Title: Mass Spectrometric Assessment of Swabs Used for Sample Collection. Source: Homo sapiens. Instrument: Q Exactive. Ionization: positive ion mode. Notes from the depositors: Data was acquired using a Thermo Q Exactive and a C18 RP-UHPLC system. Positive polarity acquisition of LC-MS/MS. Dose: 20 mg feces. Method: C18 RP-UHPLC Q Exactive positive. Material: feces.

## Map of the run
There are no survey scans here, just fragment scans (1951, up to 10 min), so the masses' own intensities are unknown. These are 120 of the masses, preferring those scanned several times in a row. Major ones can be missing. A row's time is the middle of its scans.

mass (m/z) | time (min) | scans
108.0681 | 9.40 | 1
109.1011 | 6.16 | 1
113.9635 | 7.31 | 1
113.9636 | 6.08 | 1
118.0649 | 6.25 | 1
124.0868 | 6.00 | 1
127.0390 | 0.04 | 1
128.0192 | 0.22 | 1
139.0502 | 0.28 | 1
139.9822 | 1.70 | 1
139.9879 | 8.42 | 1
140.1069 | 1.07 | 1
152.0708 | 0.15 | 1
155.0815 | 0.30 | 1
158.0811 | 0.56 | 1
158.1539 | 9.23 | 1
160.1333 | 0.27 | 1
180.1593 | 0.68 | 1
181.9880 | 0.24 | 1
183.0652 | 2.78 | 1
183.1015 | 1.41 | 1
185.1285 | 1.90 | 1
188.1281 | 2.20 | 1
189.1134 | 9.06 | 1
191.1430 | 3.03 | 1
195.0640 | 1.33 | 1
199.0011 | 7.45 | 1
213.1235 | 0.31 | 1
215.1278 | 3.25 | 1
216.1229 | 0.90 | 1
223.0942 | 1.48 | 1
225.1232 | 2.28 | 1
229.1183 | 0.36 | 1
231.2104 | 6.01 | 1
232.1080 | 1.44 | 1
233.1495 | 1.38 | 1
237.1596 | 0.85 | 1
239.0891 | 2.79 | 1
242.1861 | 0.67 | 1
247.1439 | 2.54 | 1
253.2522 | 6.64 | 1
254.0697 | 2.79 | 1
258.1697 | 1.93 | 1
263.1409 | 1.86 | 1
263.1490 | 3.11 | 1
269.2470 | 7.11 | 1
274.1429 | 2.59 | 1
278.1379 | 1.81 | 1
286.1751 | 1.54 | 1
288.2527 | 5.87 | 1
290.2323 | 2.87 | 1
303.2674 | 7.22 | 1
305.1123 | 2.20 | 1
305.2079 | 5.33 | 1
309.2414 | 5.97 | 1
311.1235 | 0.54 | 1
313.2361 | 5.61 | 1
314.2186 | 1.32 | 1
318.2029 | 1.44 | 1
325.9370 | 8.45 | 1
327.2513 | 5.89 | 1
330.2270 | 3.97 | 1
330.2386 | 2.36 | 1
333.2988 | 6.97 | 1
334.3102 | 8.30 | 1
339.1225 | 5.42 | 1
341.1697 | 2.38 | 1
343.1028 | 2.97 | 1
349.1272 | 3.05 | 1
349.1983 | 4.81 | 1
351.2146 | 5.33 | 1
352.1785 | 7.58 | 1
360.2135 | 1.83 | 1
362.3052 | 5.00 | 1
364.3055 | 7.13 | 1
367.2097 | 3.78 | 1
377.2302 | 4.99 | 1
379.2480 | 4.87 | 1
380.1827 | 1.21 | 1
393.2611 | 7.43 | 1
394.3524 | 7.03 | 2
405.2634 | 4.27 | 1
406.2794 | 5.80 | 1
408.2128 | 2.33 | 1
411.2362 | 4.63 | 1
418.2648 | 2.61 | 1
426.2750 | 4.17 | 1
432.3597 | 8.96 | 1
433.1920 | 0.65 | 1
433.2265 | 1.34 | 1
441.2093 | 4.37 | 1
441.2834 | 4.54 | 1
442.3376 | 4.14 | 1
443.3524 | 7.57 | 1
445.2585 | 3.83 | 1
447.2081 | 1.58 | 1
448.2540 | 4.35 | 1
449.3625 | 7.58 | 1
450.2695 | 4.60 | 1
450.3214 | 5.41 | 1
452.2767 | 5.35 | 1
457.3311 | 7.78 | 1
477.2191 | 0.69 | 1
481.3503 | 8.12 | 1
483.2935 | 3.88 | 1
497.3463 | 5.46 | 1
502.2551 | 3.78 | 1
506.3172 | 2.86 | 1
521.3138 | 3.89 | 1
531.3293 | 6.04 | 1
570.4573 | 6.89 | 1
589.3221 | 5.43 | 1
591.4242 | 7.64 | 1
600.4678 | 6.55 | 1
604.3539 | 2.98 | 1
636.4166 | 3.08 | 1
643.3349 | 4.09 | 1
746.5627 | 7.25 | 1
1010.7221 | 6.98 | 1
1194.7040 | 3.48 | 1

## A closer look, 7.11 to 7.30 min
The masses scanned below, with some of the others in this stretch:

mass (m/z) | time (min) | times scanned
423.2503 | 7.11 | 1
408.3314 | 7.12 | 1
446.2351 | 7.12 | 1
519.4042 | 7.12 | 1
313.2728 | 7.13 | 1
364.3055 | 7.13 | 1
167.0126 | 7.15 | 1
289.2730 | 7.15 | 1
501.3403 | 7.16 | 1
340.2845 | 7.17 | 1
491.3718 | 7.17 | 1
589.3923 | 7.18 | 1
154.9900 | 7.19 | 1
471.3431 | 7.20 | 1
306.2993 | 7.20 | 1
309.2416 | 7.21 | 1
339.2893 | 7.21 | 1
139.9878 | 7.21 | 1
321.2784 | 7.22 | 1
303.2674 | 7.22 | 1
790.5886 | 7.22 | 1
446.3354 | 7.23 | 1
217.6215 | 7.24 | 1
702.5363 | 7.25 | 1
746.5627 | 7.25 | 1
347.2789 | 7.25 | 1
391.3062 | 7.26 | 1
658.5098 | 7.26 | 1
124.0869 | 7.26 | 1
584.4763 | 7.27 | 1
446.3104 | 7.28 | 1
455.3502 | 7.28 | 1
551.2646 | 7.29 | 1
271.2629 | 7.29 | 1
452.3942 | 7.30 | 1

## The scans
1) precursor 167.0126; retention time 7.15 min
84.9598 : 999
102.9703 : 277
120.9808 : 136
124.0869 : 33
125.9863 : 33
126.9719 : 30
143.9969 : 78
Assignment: Reads as inorganic or metal-containing ion.

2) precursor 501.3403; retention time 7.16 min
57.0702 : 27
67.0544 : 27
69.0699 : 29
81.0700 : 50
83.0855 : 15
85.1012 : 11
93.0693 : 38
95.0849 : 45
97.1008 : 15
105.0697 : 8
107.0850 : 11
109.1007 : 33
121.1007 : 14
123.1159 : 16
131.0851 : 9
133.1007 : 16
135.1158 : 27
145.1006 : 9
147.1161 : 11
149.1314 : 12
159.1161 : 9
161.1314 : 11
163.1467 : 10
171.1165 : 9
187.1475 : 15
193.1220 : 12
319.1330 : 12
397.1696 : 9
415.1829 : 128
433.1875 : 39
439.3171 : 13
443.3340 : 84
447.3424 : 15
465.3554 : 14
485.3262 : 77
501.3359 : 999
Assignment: Small ions: 171.1165 C13H15+, 159.1161 C12H15+, 147.1161 C11H15+, 145.1006 C11H13+, 133.1007 C10H13+, 131.0851 C10H11+, 121.1007 C9H13+, 109.1007 C8H13+, 107.0850 C8H11+, 105.0697 C8H9+, 97.1008 C7H13+, 95.0849 C7H11+, 93.0693 C7H9+, 85.1012 C6H13+, 83.0855 C6H11+, 81.0700 C6H9+, 69.0699 C5H9+, 67.0544 C5H7+, 57.0702 C4H9+. No formula scored well. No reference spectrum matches.

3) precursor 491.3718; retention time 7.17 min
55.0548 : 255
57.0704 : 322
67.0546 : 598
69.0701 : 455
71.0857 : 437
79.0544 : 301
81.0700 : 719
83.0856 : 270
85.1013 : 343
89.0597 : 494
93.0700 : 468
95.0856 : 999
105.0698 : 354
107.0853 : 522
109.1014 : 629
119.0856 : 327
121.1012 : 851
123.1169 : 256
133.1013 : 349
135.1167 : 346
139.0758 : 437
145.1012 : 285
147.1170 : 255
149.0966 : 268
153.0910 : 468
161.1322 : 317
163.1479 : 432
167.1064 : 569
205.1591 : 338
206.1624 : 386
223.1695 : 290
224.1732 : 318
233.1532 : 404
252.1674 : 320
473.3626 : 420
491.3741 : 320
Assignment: Composition C30H51O5+; not identified further.
Assigned peaks: 55.0548 C4H7+ | 57.0704 C4H9+ | 67.0546 C5H7+ | 69.0701 C5H9+ | 71.0857 C5H11+ | 79.0544 C6H7+ | 81.0700 C6H9+ | 83.0856 C6H11+ | 85.1013 C6H13+ | 93.0700 C7H9+ | 95.0856 C7H11+ | 105.0698 C8H9+ | 107.0853 C8H11+ | 109.1014 C8H13+ | 119.0856 C9H11+ | 121.1012 C9H13+ | 123.1169 C9H15+ | 133.1013 C10H13+ | 135.1167 C10H15+ | 139.0758 C8H11O2+ | 145.1012 C11H13+ | 147.1170 C11H15+ | 149.0966 C10H13O+ | 153.0910 C9H13O2+ | 161.1322 C12H17+ | 163.1479 C12H19+ | 167.1064 C10H15O2+ | 205.1591 C14H21O+ | 223.1695 C14H23O2+ | 233.1532 C15H21O2+ | 473.3626 C30H49O4+ (H2O lost) | 491.3741 C30H51O5+ (precursor)
Candidates for C30H50O5 [M+H]+, with the chance of each: C=C(C)C1CCC2(C)C(CCC3C(C4(C)CCC(O)(C(C)(C)O)O4)CCC32C)C1(C)CCC(=O)O (11%) | other (89%)

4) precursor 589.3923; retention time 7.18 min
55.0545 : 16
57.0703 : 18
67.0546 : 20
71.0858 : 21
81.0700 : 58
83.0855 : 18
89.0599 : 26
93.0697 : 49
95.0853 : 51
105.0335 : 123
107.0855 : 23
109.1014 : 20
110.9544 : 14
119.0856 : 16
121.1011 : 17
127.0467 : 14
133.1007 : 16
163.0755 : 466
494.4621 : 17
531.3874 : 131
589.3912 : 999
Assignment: Ion C29H58NaO10+, likely [M+Na]+ of C29H58O10; structure open. A better scan would help confirm this.
Assigned peaks: 67.0546 C5H7+ | 71.0858 C5H11+ | 81.0700 C6H9+ | 89.0599 C4H9O2+ | 93.0697 C7H9+ | 95.0853 C7H11+ | 105.0335 C7H5O+ | 107.0855 C8H11+ | 109.1014 C8H13+ | 163.0755 C10H11O2+ | 589.3912 C29H58NaO10+ (precursor)
Candidates for C29H58O10 [M+Na]+, with the chance of each: CCCCCCCCCCCCCOCCOCCOCCOCCOCCOCCOCCOCC(=O)O (40%) | other (60%)

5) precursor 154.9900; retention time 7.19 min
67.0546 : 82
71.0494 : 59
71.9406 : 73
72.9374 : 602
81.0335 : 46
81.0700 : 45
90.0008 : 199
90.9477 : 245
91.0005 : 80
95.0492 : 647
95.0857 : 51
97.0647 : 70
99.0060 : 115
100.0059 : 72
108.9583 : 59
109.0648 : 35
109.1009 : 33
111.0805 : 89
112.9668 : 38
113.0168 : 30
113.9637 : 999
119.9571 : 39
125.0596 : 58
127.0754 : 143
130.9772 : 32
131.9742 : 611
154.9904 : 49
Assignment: Likely iron adduct ion: FeC4H7N2O+.

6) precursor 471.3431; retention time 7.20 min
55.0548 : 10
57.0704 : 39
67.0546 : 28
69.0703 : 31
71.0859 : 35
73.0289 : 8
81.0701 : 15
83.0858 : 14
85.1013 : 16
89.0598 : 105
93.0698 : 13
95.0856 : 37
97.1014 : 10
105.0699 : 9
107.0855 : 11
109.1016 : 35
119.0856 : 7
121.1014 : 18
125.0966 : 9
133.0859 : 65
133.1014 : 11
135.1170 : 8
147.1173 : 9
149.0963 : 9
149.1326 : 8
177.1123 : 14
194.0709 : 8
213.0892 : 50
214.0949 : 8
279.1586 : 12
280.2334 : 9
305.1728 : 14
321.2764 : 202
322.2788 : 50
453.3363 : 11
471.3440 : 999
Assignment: Small ions: 133.1014 C10H13+, 121.1014 C9H13+, 109.1016 C8H13+, 107.0855 C8H11+, 95.0856 C7H11+, 93.0698 C7H9+, 89.0598 C4H9O2+, 85.1013 C6H13+, 83.0858 C6H11+, 81.0701 C6H9+, 71.0859 C5H11+, 69.0703 C5H9+, 67.0546 C5H7+, 57.0704 C4H9+. Commonly read as 89.0598 (polyethylene glycol unit), though other structures fit. No formula scored well. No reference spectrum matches.

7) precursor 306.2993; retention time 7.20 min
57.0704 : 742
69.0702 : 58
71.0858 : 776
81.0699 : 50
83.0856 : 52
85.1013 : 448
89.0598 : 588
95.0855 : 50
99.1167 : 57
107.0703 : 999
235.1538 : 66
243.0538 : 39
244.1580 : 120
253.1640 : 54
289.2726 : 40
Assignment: Ion C17H40NO3+, likely [M+NH4]+ of C17H36O3; structure open. Class: Organooxygen compounds.
Assigned peaks: 57.0704 C4H9+ | 69.0702 C5H9+ | 71.0858 C5H11+ | 81.0699 C6H9+ | 83.0856 C6H11+ | 85.1013 C6H13+ | 95.0855 C7H11+ | 99.1167 C7H15+ | 107.0703 C4H11O3+ (C13H29N lost)
Candidates for C17H36O3 [M+NH4]+, with the chance of each: 2-(2-tridecoxyethoxy)ethanol, CCCCCCCCCCCCCOCCOCCO (16%) | other (84%)

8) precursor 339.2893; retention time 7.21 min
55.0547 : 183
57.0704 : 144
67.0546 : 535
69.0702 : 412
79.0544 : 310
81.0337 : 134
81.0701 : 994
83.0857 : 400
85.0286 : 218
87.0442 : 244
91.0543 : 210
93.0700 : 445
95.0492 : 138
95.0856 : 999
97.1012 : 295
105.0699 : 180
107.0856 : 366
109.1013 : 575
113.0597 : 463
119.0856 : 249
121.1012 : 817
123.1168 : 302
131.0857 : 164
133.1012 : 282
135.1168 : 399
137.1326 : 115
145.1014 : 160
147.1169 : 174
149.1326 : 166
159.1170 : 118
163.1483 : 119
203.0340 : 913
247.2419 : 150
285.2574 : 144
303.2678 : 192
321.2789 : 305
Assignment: Composition C21H39O3+; not identified further.
Assigned peaks: 55.0547 C4H7+ | 57.0704 C4H9+ | 67.0546 C5H7+ | 69.0702 C5H9+ | 79.0544 C6H7+ | 81.0337 C5H5O+ | 81.0701 C6H9+ | 83.0857 C6H11+ | 85.0286 C4H5O2+ | 87.0442 C4H7O2+ | 91.0543 C7H7+ | 93.0700 C7H9+ | 95.0492 C6H7O+ | 95.0856 C7H11+ | 97.1012 C7H13+ | 105.0699 C8H9+ | 107.0856 C8H11+ | 109.1013 C8H13+ | 113.0597 C6H9O2+ | 119.0856 C9H11+ | 121.1012 C9H13+ | 123.1168 C9H15+ | 131.0857 C10H11+ | 133.1012 C10H13+ | 135.1168 C10H15+ | 137.1326 C10H17+ | 145.1014 C11H13+ | 147.1169 C11H15+ | 149.1326 C11H17+ (C10H22O3 lost) | 159.1170 C12H15+ | 163.1483 C12H19+ (C9H20O3 lost) | 247.2419 C18H31+ (C3H8O3 lost) | 285.2574 C21H33+ (3 H2O lost) | 303.2678 C21H35O+ (2 H2O lost) | 321.2789 C21H37O2+ (H2O lost)
Candidates for C21H38O3 [M+H]+, with the chance of each: 1,2-dihydroxyhenicosa-12,15-dien-4-one, CCCCCC=CCC=CCCCCCCCC(=O)CC(O)CO (13%) | other (87%)

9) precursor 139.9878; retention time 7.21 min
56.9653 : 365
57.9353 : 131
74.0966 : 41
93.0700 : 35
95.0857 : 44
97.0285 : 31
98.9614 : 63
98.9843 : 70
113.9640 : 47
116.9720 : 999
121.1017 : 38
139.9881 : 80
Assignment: Reads as inorganic or metal-containing ion.

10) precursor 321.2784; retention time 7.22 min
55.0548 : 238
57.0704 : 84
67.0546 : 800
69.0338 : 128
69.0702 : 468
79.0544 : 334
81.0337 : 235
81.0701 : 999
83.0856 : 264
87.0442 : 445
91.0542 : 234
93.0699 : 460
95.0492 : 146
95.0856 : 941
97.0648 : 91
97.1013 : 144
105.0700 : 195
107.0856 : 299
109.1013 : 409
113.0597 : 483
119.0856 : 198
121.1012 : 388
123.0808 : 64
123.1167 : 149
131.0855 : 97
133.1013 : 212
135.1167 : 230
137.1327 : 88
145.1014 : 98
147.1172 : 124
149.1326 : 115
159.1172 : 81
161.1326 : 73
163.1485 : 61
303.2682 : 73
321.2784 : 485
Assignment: Composition C21H37O2+; not identified further.
Assigned peaks: 55.0548 C4H7+ | 57.0704 C4H9+ | 67.0546 C5H7+ | 69.0338 C4H5O+ | 69.0702 C5H9+ | 79.0544 C6H7+ | 81.0337 C5H5O+ | 81.0701 C6H9+ | 83.0856 C6H11+ | 87.0442 C4H7O2+ | 91.0542 C7H7+ | 93.0699 C7H9+ | 95.0492 C6H7O+ | 95.0856 C7H11+ | 97.0648 C6H9O+ | 97.1013 C7H13+ | 105.0700 C8H9+ | 107.0856 C8H11+ | 109.1013 C8H13+ | 113.0597 C6H9O2+ | 119.0856 C9H11+ | 121.1012 C9H13+ | 123.0808 C8H11O+ (C13H26O lost) | 123.1167 C9H15+ (C12H22O2 lost) | 131.0855 C10H11+ | 133.1013 C10H13+ (C11H24O2 lost) | 135.1167 C10H15+ (C11H22O2 lost) | 137.1327 C10H17+ (C11H20O2 lost) | 145.1014 C11H13+ | 147.1172 C11H15+ (C10H22O2 lost) | 149.1326 C11H17+ (C10H20O2 lost) | 159.1172 C12H15+ | 161.1326 C12H17+ (C9H20O2 lost) | 163.1485 C12H19+ (C9H18O2 lost) | 303.2682 C21H35O+ (H2O lost) | 321.2784 C21H37O2+ (precursor)

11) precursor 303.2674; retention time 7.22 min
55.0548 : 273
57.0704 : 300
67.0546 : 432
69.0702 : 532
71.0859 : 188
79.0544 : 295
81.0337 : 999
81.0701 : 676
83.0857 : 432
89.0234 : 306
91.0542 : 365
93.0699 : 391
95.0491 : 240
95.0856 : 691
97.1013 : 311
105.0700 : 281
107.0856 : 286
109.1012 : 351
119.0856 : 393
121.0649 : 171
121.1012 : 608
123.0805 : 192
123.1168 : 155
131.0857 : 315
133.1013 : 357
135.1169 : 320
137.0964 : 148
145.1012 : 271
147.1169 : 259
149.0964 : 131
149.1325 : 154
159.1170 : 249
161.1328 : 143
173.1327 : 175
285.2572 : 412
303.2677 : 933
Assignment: Composition C21H35O+; not identified further.
Assigned peaks: 55.0548 C4H7+ | 57.0704 C4H9+ | 67.0546 C5H7+ | 69.0702 C5H9+ | 71.0859 C5H11+ | 79.0544 C6H7+ | 81.0337 C5H5O+ | 81.0701 C6H9+ | 83.0857 C6H11+ | 91.0542 C7H7+ | 93.0699 C7H9+ | 95.0491 C6H7O+ | 95.0856 C7H11+ | 97.1013 C7H13+ | 105.0700 C8H9+ (C13H26O lost) | 107.0856 C8H11+ (C13H24O lost) | 109.1012 C8H13+ (C13H22O lost) | 119.0856 C9H11+ (C12H24O lost) | 121.0649 C8H9O+ (C13H26 lost) | 121.1012 C9H13+ (C12H22O lost) | 123.0805 C8H11O+ (C13H24 lost) | 123.1168 C9H15+ (C12H20O lost) | 131.0857 C10H11+ (C11H24O lost) | 133.1013 C10H13+ (C11H22O lost) | 135.1169 C10H15+ (C11H20O lost) | 137.0964 C9H13O+ (C12H22 lost) | 145.1012 C11H13+ (C10H22O lost) | 147.1169 C11H15+ (C10H20O lost) | 149.0964 C10H13O+ (C11H22 lost) | 149.1325 C11H17+ (C10H18O lost) | 159.1170 C12H15+ (C9H20O lost) | 161.1328 C12H17+ (C9H18O lost) | 173.1327 C13H17+ (C8H18O lost) | 285.2572 C21H33+ (H2O lost) | 303.2677 C21H35O+ (precursor)

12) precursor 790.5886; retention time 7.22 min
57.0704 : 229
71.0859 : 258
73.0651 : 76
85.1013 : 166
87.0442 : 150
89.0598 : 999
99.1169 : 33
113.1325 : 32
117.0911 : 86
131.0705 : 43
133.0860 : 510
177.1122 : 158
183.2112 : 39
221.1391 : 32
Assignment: Ion C39H84NO14+, likely [M+NH4]+ of C39H80O14; structure open. Class: Organooxygen compounds.
Assigned peaks: 57.0704 C4H9+ | 71.0859 C5H11+ | 73.0651 C4H9O+ | 85.1013 C6H13+ | 87.0442 C4H7O2+ | 89.0598 C4H9O2+ | 117.0911 C6H13O2+ | 131.0705 C6H11O3+ | 133.0860 C6H13O3+ | 177.1122 C8H17O4+
Candidates for C39H80O14 [M+NH4]+, with the chance of each: CCCCCCCCCCCCCOCCOCCOCCOCCOCCOCCOCCOCCOCCOCCOCCOCCOCCO (26%) | CC(C)CCCCCCCCCCOCCOCCOCCOCCOCCOCCOCCOCCOCCOCCOCCOCCOCCO (5%) | other (69%)

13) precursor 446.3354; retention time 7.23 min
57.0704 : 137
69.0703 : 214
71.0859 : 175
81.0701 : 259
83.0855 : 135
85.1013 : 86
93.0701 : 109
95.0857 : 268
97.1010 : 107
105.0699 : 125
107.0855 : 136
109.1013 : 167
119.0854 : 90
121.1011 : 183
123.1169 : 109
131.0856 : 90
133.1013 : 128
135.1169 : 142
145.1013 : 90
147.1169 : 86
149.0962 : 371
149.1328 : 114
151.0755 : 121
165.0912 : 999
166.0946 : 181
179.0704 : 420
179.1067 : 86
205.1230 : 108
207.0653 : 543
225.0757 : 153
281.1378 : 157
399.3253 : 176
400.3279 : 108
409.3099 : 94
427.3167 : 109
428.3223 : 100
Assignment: Small ions: 149.1328 C11H17+, 147.1169 C11H15+, 145.1013 C11H13+, 135.1169 C10H15+, 133.1013 C10H13+, 131.0856 C10H11+, 123.1169 C9H15+, 121.1011 C9H13+, 119.0854 C9H11+, 109.1013 C8H13+, 107.0855 C8H11+, 105.0699 C8H9+, 97.1010 C7H13+, 95.0857 C7H11+, 93.0701 C7H9+, 85.1013 C6H13+, 83.0855 C6H11+, 81.0701 C6H9+, 71.0859 C5H11+, 69.0703 C5H9+, 57.0704 C4H9+. Formula candidates: C24H45N3NaO3+ 0.10. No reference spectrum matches.

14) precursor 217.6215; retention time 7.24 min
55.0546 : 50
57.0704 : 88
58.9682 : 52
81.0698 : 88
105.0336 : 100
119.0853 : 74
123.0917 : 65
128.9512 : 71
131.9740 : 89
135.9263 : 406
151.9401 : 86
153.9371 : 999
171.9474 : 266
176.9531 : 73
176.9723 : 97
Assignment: Reads as inorganic or metal-containing ion.

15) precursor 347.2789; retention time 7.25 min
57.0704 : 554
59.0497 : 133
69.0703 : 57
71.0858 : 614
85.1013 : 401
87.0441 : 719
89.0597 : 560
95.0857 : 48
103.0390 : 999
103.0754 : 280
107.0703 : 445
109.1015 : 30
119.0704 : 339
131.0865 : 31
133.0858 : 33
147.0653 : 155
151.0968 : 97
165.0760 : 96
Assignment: Ion C19H39O5+, likely [M+H]+ of C19H38O5; structure open.
Assigned peaks: 57.0704 C4H9+ | 59.0497 C3H7O+ | 69.0703 C5H9+ | 71.0858 C5H11+ | 85.1013 C6H13+ | 87.0441 C4H7O2+ | 95.0857 C7H11+ | 103.0390 C4H7O3+ | 103.0754 C5H11O2+ | 107.0703 C4H11O3+ | 119.0704 C5H11O3+ | 147.0653 C6H11O4+ | 151.0968 C6H15O4+ (C13H24O lost) | 165.0760 C6H13O5+ (C13H26 lost)
Candidates for C19H38O5 [M+H]+, with the chance of each: 2-[2-(2-tridecoxyethoxy)ethoxy]acetic acid, CCCCCCCCCCCCCOCCOCCOCC(=O)O (48%) | other (52%)

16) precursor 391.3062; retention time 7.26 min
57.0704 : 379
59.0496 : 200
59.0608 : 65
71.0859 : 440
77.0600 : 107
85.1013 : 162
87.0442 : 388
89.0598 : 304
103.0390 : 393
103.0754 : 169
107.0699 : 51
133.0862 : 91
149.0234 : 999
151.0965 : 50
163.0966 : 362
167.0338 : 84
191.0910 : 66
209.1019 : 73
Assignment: Ion C21H43O6+, likely [M+H]+ of C21H42O6; structure open.
Assigned peaks: 57.0704 C4H9+ | 59.0496 C3H7O+ | 71.0859 C5H11+ | 77.0600 C3H9O2+ | 85.1013 C6H13+ | 87.0442 C4H7O2+ | 103.0390 C4H7O3+ | 103.0754 C5H11O2+ | 107.0699 C4H11O3+ | 151.0965 C6H15O4+ | 163.0966 C7H15O4+ | 191.0910 C8H15O5+ | 209.1019 C8H17O6+ (C13H26 lost)
Candidates for C21H42O6 [M+H]+, with the chance of each: 2-[2-[2-(2-tridecoxyethoxy)ethoxy]ethoxy]acetic acid, CCCCCCCCCCCCCOCCOCCOCCOCC(=O)O (18%) | tridecyl 2-[2-[2-(2-hydroxyethoxy)ethoxy]ethoxy]acetate, CCCCCCCCCCCCCOC(=O)COCCOCCOCCO (9%) | other (73%)

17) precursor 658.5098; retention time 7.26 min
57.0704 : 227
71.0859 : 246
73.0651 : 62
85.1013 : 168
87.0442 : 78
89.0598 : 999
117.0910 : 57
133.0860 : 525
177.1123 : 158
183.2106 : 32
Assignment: [M+NH4]+ of C33H68O11; a weak lead is C13-Alcohol-10-ethoxylate, CCCCCCCCCCCCCOCCOCCOCCOCCOCCOCCOCCOCCOCCOCCO or something close to it. Class: Organooxygen compounds.
Assigned peaks: 57.0704 C4H9+ | 71.0859 C5H11+ | 73.0651 C4H9O+ | 85.1013 C6H13+ | 87.0442 C4H7O2+ | 89.0598 C4H9O2+ | 117.0910 C6H13O2+ | 133.0860 C6H13O3+ | 177.1123 C8H17O4+
Candidates for C33H68O11 [M+NH4]+, with the chance of each: C13-Alcohol-10-ethoxylate, CCCCCCCCCCCCCOCCOCCOCCOCCOCCOCCOCCOCCOCCOCCO (38%) | CC(C)CCCCCCCCCCOCCOCCOCCOCCOCCOCCOCCOCCOCCOCCO (4%) | other (58%)

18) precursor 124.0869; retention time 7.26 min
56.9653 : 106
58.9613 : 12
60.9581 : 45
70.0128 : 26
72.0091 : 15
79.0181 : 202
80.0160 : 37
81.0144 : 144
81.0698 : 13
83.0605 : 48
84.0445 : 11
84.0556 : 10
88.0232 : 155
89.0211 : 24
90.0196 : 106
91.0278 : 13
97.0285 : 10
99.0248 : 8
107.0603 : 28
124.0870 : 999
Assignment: Ion formula probably C6H10N3+.

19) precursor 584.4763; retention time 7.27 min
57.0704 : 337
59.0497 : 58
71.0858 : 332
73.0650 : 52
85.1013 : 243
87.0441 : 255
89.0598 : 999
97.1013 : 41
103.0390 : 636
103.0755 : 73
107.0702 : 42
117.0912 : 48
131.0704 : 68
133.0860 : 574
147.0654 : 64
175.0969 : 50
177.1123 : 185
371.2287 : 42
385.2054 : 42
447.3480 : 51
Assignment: [M+NH4]+ of C30H62O9; a weak lead is CCCCCCCCCCCCCCOCCOCCOCCOCCOCCOCCOCCOCCO or something close to it. Class: Organooxygen compounds.
Assigned peaks: 57.0704 C4H9+ | 59.0497 C3H7O+ | 71.0858 C5H11+ | 73.0650 C4H9O+ | 85.1013 C6H13+ | 87.0441 C4H7O2+ | 89.0598 C4H9O2+ | 97.1013 C7H13+ | 103.0390 C4H7O3+ | 103.0755 C5H11O2+ | 107.0702 C4H11O3+ | 117.0912 C6H13O2+ | 131.0704 C6H11O3+ | 133.0860 C6H13O3+ | 147.0654 C6H11O4+ | 175.0969 C8H15O4+ | 177.1123 C8H17O4+ | 371.2287 C16H35O9+

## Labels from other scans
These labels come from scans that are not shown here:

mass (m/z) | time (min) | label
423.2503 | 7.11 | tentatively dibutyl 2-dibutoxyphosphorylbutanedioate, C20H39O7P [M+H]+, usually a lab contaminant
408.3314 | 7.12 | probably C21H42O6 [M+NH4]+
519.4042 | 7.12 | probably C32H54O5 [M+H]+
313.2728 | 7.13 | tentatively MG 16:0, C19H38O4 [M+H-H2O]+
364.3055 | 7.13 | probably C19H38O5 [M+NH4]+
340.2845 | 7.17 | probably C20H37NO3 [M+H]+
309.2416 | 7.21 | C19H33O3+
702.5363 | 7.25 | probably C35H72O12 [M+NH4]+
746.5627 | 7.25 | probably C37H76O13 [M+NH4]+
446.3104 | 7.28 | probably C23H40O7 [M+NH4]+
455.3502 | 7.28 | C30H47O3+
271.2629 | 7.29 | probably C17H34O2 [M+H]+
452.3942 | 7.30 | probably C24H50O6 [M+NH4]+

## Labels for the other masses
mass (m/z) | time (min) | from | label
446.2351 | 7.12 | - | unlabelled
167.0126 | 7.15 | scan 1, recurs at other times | probably an inorganic or metal-containing ion (perhaps background, or a peak's tail)
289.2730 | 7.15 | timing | probably [M+H]+ of the molecule that gives 306.2993 (C17H36O3)
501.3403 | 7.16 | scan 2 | unlabelled
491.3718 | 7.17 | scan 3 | C30H51O5+
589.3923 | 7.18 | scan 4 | probably C29H58O10 [M+Na]+
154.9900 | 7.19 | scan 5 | probably an iron adduct ion
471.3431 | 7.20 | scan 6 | unlabelled
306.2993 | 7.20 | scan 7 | probably C17H36O3 [M+NH4]+
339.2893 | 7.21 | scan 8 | C21H39O3+
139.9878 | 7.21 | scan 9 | probably an inorganic or metal-containing ion
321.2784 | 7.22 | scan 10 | C21H37O2+
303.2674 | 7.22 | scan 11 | C21H35O+
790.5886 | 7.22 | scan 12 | probably C39H80O14 [M+NH4]+
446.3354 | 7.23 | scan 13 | unlabelled
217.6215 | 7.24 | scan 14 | probably an inorganic or metal-containing ion
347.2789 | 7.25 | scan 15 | probably C19H38O5 [M+H]+
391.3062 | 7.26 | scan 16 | probably C21H42O6 [M+H]+
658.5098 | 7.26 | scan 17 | tentatively C13-Alcohol-10-ethoxylate or an isomer, C33H68O11 [M+NH4]+, usually a lab contaminant
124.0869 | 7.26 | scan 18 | tentatively C6H10N3+
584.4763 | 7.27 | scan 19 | tentatively CCCCCCCCCCCCCCOCCOCCOCCOCCOCCOCCOCCOCCO or an isomer, C30H62O9 [M+NH4]+, usually a lab contaminant
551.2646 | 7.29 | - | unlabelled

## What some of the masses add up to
- At 7.20 min, 2 masses probably come from one molecule, C17H36O3: 306.2993 [M+NH4]+ and 289.2730 [M+H]+.